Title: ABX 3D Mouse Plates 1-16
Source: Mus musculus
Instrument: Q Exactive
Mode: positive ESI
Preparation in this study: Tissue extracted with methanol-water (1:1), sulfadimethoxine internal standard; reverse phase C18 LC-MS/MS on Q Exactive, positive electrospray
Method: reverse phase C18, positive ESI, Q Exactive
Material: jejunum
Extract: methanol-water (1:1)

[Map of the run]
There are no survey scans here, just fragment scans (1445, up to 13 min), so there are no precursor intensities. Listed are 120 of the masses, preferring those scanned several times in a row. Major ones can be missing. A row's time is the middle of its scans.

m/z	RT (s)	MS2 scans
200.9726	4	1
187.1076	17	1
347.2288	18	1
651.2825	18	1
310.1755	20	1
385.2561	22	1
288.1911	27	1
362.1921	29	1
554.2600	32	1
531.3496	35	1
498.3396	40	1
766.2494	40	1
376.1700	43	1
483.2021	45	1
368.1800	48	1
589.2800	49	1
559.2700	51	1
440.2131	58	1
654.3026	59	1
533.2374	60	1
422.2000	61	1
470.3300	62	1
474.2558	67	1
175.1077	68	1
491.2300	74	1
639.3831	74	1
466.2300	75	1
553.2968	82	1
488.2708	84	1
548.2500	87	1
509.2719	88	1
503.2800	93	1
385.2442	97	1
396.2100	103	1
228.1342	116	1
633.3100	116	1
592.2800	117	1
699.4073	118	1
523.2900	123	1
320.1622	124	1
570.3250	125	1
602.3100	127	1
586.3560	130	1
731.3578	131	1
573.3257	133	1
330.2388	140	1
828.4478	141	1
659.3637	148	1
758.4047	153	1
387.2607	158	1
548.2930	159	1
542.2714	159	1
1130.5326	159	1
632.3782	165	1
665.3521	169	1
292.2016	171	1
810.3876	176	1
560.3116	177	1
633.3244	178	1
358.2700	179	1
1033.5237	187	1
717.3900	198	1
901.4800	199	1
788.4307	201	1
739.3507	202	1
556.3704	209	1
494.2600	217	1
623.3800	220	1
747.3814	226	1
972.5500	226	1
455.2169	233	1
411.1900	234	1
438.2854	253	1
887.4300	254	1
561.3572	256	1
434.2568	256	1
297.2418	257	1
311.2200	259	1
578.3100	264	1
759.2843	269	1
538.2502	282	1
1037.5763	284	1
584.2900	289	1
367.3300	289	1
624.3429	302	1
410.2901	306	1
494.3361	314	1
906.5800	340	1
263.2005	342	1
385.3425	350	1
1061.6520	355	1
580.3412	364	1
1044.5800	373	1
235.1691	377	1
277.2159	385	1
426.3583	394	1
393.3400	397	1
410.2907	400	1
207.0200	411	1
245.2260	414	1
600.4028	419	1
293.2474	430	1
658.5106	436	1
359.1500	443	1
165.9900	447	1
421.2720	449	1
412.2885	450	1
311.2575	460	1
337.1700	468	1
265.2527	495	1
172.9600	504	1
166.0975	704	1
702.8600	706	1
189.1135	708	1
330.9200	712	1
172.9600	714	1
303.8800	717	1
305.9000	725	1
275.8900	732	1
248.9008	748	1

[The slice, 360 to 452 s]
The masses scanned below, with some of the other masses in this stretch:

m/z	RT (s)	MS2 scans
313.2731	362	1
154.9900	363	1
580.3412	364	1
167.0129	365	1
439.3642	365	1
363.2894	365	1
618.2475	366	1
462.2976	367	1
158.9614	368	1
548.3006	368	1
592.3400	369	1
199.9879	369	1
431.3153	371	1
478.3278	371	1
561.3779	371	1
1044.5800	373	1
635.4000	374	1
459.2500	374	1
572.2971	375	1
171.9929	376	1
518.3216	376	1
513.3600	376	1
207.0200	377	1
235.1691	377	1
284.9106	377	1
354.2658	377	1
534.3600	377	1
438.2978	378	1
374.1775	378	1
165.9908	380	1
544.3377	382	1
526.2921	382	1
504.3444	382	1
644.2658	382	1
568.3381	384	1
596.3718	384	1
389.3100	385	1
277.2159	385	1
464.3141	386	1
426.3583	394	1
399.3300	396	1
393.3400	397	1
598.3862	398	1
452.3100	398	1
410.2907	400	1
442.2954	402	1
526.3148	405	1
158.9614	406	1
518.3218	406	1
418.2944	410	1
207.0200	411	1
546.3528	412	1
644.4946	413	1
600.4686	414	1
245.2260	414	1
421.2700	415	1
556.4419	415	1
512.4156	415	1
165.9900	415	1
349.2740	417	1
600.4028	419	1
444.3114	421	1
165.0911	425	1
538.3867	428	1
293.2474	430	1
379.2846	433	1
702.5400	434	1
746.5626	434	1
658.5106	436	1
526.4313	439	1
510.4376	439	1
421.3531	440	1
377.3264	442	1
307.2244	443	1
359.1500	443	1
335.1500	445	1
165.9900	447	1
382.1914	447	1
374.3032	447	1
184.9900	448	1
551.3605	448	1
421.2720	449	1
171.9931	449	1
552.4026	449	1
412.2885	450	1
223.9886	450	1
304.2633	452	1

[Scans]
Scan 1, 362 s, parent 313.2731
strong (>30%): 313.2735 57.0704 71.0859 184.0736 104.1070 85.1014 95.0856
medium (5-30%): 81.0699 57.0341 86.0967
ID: By mass alone: 104.1070 C5H14NO+, 95.0856 C7H11+, 86.0967 C5H12N+, 85.1014 C6H13+, 81.0699 C6H9+, 71.0859 C5H11+, 57.0704 C4H9+, 57.0341 C3H5O+.

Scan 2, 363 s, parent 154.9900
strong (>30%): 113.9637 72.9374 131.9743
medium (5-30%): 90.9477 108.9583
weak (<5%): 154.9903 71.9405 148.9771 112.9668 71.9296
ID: Likely inorganic or metal-containing ion. (p = 0.80)

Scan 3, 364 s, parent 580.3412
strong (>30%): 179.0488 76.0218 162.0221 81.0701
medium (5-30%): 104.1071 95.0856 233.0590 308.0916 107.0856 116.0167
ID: Tentatively CC(C)=CCCC(C)=CCCC(C)=CCCC(C)=CCSCC(NC(=O)CCC(N)C(=O)O)C(=O)NCC(=O)O or a related isomer (C30H49N3O6S, [M+H]+). (p = 0.53).
Peak assignments:
76.0218 = C2H6NS+
81.0701 = C6H9+
95.0856 = C7H11+
104.1071 = C5H14NO+
107.0856 = C8H11+
116.0167 = C4H6NOS+
162.0221 = C5H8NO3S+

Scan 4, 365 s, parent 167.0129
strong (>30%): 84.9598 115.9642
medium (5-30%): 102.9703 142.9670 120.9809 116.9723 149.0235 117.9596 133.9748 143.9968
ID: Likely inorganic or metal-containing ion. (p = 0.80)

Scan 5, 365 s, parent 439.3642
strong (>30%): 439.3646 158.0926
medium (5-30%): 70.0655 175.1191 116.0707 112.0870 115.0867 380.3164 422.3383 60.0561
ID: A weak lead: FA 18:1 amide of arginine, C24H46N4O3, [M+H]+. (p = 0.53).
Peak assignments:
70.0655 = C4H8N+
112.0870 = C5H10N3+
115.0867 = C5H11N2O+
116.0707 = C5H10NO2+
158.0926 = C6H12N3O2+
175.1191 = C6H15N4O2+
380.3164 = C23H42NO3+ (CH5N3 lost)
422.3383 = C24H44N3O3+ (NH3 lost)
439.3646 = precursor

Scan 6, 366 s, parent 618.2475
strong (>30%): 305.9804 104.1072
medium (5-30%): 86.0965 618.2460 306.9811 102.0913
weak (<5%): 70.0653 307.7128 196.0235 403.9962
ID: By mass alone: 104.1072 C5H14NO+, 102.0913 C5H12NO+, 86.0965 C5H12N+. Candidate ion formulas, none certain: C30H40N3O9S+, score 0.11.

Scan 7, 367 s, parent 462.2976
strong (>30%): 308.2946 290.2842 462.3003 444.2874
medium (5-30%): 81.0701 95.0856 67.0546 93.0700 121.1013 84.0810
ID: Probably LPE O-18:3, C23H44NO6P, as [M+H]+. (p = 0.85).
Peak assignments:
67.0546 = C5H7+
81.0701 = C6H9+
84.0810 = C5H10N+
93.0700 = C7H9+
95.0856 = C7H11+
121.1013 = C9H13+
290.2842 = C20H36N+
308.2946 = C20H38NO+
444.2874 = C23H43NO5P+ (H2O lost)
462.3003 = precursor

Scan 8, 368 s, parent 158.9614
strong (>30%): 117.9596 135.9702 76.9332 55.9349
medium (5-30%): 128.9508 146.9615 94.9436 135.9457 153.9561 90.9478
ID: Likely salt cluster ion. (p = 0.80)

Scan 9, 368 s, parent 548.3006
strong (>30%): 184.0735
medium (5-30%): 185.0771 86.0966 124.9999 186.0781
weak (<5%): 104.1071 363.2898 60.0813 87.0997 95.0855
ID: A weak lead: LPS 20:3, C26H46NO9P, [M+H]+. (p = 0.50).
Peak assignments:
86.0966 = C5H12N+
124.9999 = C2H6O4P+
184.0735 = C5H15NO4P+

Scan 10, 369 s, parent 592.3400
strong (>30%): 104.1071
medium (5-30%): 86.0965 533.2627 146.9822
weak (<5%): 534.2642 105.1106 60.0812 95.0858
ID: Probably LPC 22:5, C30H52NO7P, as [M+Na]+. (p = 0.89).
Peak assignments:
86.0965 = C5H12N+
104.1071 = C5H14NO+
146.9822 = C2H5NaO4P+
533.2627 = C27H43NaO7P+ (C3H9N lost)

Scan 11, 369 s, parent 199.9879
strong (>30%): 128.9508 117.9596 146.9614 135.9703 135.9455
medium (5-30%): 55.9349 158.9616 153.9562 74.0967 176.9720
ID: Likely inorganic or metal-containing ion. (p = 0.80)

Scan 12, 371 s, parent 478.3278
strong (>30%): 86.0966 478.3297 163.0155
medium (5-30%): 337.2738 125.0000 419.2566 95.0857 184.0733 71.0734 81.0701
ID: Probably LPC 16:0, C24H50NO7P, as [M+H-H2O]+. (p = 0.80).
Peak assignments:
81.0701 = C6H9+
86.0966 = C5H12N+
95.0857 = C7H11+
125.0000 = C2H6O4P+
163.0155 = C5H8O4P+
184.0733 = C5H15NO4P+
337.2738 = C21H37O3+
419.2566 = C21H40O6P+ (C3H9N lost)
478.3297 = precursor

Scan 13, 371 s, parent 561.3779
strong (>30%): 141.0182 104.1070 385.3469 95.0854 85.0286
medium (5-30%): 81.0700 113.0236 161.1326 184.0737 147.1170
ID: Losses from the precursor: C6H8O6 to 385.3469. By mass alone: 161.1326 C12H17+, 147.1170 C11H15+, 113.0236 C5H5O3+, 104.1070 C5H14NO+, 95.0854 C7H11+, 85.0286 C4H5O2+, 81.0700 C6H9+.

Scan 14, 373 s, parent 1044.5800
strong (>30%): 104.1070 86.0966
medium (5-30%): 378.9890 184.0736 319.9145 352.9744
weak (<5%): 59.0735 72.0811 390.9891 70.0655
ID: By mass alone: 104.1070 C5H14NO+, 86.0966 C5H12N+.

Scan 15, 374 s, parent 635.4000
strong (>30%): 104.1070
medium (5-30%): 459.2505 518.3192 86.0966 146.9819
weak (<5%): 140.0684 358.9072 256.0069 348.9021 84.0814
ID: By mass alone: 104.1070 C5H14NO+, 86.0966 C5H12N+.

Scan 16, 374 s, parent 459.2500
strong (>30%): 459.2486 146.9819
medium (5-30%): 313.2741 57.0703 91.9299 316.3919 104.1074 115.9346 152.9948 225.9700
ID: Ion formula probably C21H41NaO7P+. A better scan would help confirm this. (p = 0.68).
Peak assignments:
57.0703 = C4H9+
146.9819 = C2H5NaO4P+
313.2741 = C19H37O3+
459.2486 = precursor
Chance of each structure for C21H41O7P [M+Na]+:
C=COP(=O)(O)OCC(O)COC(=O)CCCCCCCCCCCCCCC (7%)
1-octadecanoylglycerone 3-phosphate, CCCCCCCCCCCCCCCCCC(=O)OCC(=O)COP(=O)(O)O (4%)
something else (89%)

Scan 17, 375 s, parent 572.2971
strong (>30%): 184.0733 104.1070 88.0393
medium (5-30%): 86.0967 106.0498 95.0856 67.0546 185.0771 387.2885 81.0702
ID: A weak lead: LPS 22:5, C28H46NO9P, [M+H]+. (p = 0.64).
Peak assignments:
67.0546 = C5H7+
81.0702 = C6H9+
86.0967 = C5H12N+
88.0393 = C3H6NO2+
95.0856 = C7H11+
104.1070 = C5H14NO+
106.0498 = C3H8NO3+
184.0733 = C5H15NO4P+
387.2885 = C25H39O3+

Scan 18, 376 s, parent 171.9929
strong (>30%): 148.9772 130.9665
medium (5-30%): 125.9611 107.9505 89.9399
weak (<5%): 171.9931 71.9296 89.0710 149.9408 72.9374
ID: Likely inorganic or metal-containing ion. (p = 0.80)

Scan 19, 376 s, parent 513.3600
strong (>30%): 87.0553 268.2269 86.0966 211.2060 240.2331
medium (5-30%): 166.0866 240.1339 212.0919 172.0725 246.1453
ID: By mass alone: 87.0553 C3H7N2O+, 86.0966 C5H12N+.

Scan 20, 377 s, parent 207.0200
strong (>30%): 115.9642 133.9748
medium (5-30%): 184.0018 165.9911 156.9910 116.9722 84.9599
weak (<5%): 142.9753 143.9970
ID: Likely inorganic or metal-containing ion. A better scan would help confirm this. (p = 0.78)

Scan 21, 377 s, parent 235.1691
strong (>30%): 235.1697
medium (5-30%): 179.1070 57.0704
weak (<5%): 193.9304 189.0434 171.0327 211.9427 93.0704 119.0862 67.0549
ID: [M+H]+ of C15H22O2; best candidate, uncertain: 3,5-Ditert-butyl-4-hydroxybenzaldehyde, CC(C)(C)c1cc(C=O)cc(C(C)(C)C)c1O. (p = 0.55).
Peak assignments:
57.0704 = C4H9+
67.0549 = C5H7+
93.0704 = C7H9+
119.0862 = C9H11+
179.1070 = C11H15O2+ (C4H8 lost)
235.1697 = precursor
Chance of each structure for C15H22O2 [M+H]+:
3,5-Ditert-butyl-4-hydroxybenzaldehyde, CC(C)(C)c1cc(C=O)cc(C(C)(C)C)c1O (55%)
3,5-Di-tert-butylsalicylaldehyde, CC(C)(C)c1cc(C=O)c(O)c(C(C)(C)C)c1 (12%)
1-(5-tert-butyl-4-methoxy-2,3-dimethylphenyl)ethanone, COc1c(C(C)(C)C)cc(C(C)=O)c(C)c1C (4%)
something else (29%)

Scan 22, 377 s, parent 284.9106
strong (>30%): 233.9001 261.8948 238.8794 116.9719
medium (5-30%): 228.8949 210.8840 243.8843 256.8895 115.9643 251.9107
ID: Likely inorganic or metal-containing ion. (p = 0.80)

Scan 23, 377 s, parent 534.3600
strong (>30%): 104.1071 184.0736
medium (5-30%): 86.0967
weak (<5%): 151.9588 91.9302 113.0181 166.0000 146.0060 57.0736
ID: By mass alone: 104.1071 C5H14NO+, 86.0967 C5H12N+.

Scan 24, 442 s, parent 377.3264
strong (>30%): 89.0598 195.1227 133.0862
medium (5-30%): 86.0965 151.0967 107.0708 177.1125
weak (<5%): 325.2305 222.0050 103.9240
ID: By mass alone: 151.0967 C6H15O4+, 133.0862 C6H13O3+, 107.0708 C4H11O3+, 89.0598 C4H9O2+, 86.0965 C5H12N+.

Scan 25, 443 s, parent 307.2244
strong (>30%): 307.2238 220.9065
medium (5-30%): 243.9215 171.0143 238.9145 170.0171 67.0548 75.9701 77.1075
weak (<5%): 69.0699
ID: Ion formula probably C17H32NaO3+. Another ion of the same compound would help confirm this.

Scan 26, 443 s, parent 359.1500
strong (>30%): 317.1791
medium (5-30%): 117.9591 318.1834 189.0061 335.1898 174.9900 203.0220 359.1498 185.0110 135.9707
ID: Ion formula probably C20H23O6+. May be an in-source fragment. Much of the strong signal is not assigned to this ion.

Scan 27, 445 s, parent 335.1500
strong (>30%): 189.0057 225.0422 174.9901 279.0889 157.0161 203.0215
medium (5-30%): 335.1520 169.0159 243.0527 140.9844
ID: Likely nickel adduct ion: NiC16H27N3O+. (p = 0.84)

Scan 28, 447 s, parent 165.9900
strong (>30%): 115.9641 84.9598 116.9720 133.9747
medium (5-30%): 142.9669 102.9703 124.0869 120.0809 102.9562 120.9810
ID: Likely inorganic or metal-containing ion. (p = 0.80)

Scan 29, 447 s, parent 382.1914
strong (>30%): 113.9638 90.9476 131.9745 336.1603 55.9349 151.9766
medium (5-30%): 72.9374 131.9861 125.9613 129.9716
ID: Likely iron adduct ion: FeC18H34N2O3+. (p = 0.76)

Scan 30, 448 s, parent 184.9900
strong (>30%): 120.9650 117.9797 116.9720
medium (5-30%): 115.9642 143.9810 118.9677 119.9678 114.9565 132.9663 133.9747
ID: Likely inorganic or metal-containing ion. (p = 0.80)

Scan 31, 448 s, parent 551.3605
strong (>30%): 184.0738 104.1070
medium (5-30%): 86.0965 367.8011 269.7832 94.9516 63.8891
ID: By mass alone: 104.1070 C5H14NO+, 86.0965 C5H12N+.

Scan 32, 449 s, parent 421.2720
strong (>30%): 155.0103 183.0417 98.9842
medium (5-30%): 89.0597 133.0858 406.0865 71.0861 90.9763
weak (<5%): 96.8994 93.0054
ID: Ion formula probably C21H42O6P+. (p = 0.58).
Peak assignments:
71.0861 = C5H11+
98.9842 = H4O4P+
155.0103 = C3H8O5P+
183.0417 = C5H12O5P+

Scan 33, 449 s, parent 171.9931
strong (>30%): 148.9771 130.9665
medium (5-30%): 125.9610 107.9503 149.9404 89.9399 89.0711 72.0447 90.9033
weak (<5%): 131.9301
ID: Likely inorganic or metal-containing ion. (p = 0.80)

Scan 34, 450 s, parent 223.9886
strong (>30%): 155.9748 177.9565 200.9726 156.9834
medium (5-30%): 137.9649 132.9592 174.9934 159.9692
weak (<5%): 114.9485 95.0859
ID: Likely inorganic or metal-containing ion. (p = 0.80)

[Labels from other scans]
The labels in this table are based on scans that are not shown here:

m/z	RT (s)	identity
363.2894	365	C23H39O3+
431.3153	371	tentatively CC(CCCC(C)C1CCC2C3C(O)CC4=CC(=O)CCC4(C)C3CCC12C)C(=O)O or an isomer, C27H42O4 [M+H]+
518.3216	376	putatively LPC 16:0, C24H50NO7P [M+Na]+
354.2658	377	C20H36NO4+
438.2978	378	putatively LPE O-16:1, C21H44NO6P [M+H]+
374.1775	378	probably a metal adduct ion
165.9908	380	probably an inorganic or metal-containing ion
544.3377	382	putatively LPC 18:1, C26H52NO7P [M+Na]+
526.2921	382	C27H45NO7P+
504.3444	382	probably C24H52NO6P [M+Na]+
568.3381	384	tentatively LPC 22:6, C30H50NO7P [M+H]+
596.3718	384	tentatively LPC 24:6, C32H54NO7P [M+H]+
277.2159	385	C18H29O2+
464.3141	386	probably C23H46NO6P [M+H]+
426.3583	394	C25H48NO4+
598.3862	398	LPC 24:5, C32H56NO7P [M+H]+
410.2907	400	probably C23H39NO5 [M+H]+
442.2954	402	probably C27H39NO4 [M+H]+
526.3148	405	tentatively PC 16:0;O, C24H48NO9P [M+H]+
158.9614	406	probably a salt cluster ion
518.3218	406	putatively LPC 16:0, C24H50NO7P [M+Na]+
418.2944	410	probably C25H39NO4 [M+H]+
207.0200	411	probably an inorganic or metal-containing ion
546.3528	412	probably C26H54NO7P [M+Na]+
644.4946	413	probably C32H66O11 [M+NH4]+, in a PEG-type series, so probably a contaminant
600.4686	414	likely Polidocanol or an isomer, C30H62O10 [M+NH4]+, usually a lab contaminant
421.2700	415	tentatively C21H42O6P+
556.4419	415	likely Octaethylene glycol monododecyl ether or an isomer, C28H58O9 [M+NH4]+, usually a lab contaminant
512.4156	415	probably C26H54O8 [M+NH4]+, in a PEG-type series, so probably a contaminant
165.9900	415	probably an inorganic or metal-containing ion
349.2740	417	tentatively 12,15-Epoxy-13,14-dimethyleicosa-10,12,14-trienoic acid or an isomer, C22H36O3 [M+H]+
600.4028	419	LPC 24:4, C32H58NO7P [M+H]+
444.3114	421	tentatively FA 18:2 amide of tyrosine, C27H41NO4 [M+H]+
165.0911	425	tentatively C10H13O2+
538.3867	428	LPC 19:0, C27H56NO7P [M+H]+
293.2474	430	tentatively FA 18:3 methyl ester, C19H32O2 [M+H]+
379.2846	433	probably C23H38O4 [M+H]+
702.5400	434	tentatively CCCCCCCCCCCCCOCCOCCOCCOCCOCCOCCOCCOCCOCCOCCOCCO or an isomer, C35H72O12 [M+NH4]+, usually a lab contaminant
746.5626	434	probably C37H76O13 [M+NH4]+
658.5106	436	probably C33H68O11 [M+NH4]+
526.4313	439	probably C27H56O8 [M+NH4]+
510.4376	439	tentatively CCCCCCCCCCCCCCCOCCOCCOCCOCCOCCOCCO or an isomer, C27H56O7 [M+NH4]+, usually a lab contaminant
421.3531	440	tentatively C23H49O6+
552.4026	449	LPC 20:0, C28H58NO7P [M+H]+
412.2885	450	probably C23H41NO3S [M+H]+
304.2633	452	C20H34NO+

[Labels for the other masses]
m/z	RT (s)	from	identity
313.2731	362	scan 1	no label
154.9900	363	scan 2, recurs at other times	probably an inorganic or metal-containing ion (perhaps background, or a peak's tail)
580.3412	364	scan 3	tentatively CC(C)=CCCC(C)=CCCC(C)=CCCC(C)=CCSCC(NC(=O)CCC(N)C(=O)O)C(=O)NCC(=O)O or an isomer, C30H49N3O6S [M+H]+
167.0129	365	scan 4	probably an inorganic or metal-containing ion
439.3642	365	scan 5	tentatively FA 18:1 amide of arginine, C24H46N4O3 [M+H]+
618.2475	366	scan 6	no label
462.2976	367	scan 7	likely LPE O-18:3, C23H44NO6P [M+H]+
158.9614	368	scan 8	probably a salt cluster ion
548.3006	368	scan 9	tentatively LPS 20:3, C26H46NO9P [M+H]+
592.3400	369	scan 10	likely LPC 22:5, C30H52NO7P [M+Na]+
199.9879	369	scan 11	probably an inorganic or metal-containing ion
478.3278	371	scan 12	likely LPC 16:0, C24H50NO7P [M+H-H2O]+
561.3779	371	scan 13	no label
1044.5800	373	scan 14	no label
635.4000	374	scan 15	no label
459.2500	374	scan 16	tentatively C21H41NaO7P+
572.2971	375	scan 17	tentatively LPS 22:5, C28H46NO9P [M+H]+
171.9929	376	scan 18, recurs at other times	probably an inorganic or metal-containing ion (perhaps background, or a peak's tail)
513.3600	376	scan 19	no label
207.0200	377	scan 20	probably an inorganic or metal-containing ion
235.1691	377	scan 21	tentatively 3,5-Ditert-butyl-4-hydroxybenzaldehyde, C15H22O2 [M+H]+, usually a lab contaminant
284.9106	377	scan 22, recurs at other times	probably an inorganic or metal-containing ion (perhaps background, or a peak's tail)
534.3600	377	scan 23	no label
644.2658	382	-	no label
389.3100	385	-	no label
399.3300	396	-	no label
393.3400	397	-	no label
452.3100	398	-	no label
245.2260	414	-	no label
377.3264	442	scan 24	no label
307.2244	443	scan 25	tentatively C17H32NaO3+
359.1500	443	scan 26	tentatively C20H23O6+ (the spectrum may be mixed)
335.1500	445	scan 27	probably a nickel adduct ion
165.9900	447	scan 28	probably an inorganic or metal-containing ion
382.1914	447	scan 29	probably an iron adduct ion
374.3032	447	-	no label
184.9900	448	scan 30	probably an inorganic or metal-containing ion
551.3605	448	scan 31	no label
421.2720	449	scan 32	tentatively C21H42O6P+
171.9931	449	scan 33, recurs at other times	probably an inorganic or metal-containing ion (perhaps background, or a peak's tail)
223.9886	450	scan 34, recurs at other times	probably an inorganic or metal-containing ion (perhaps background, or a peak's tail)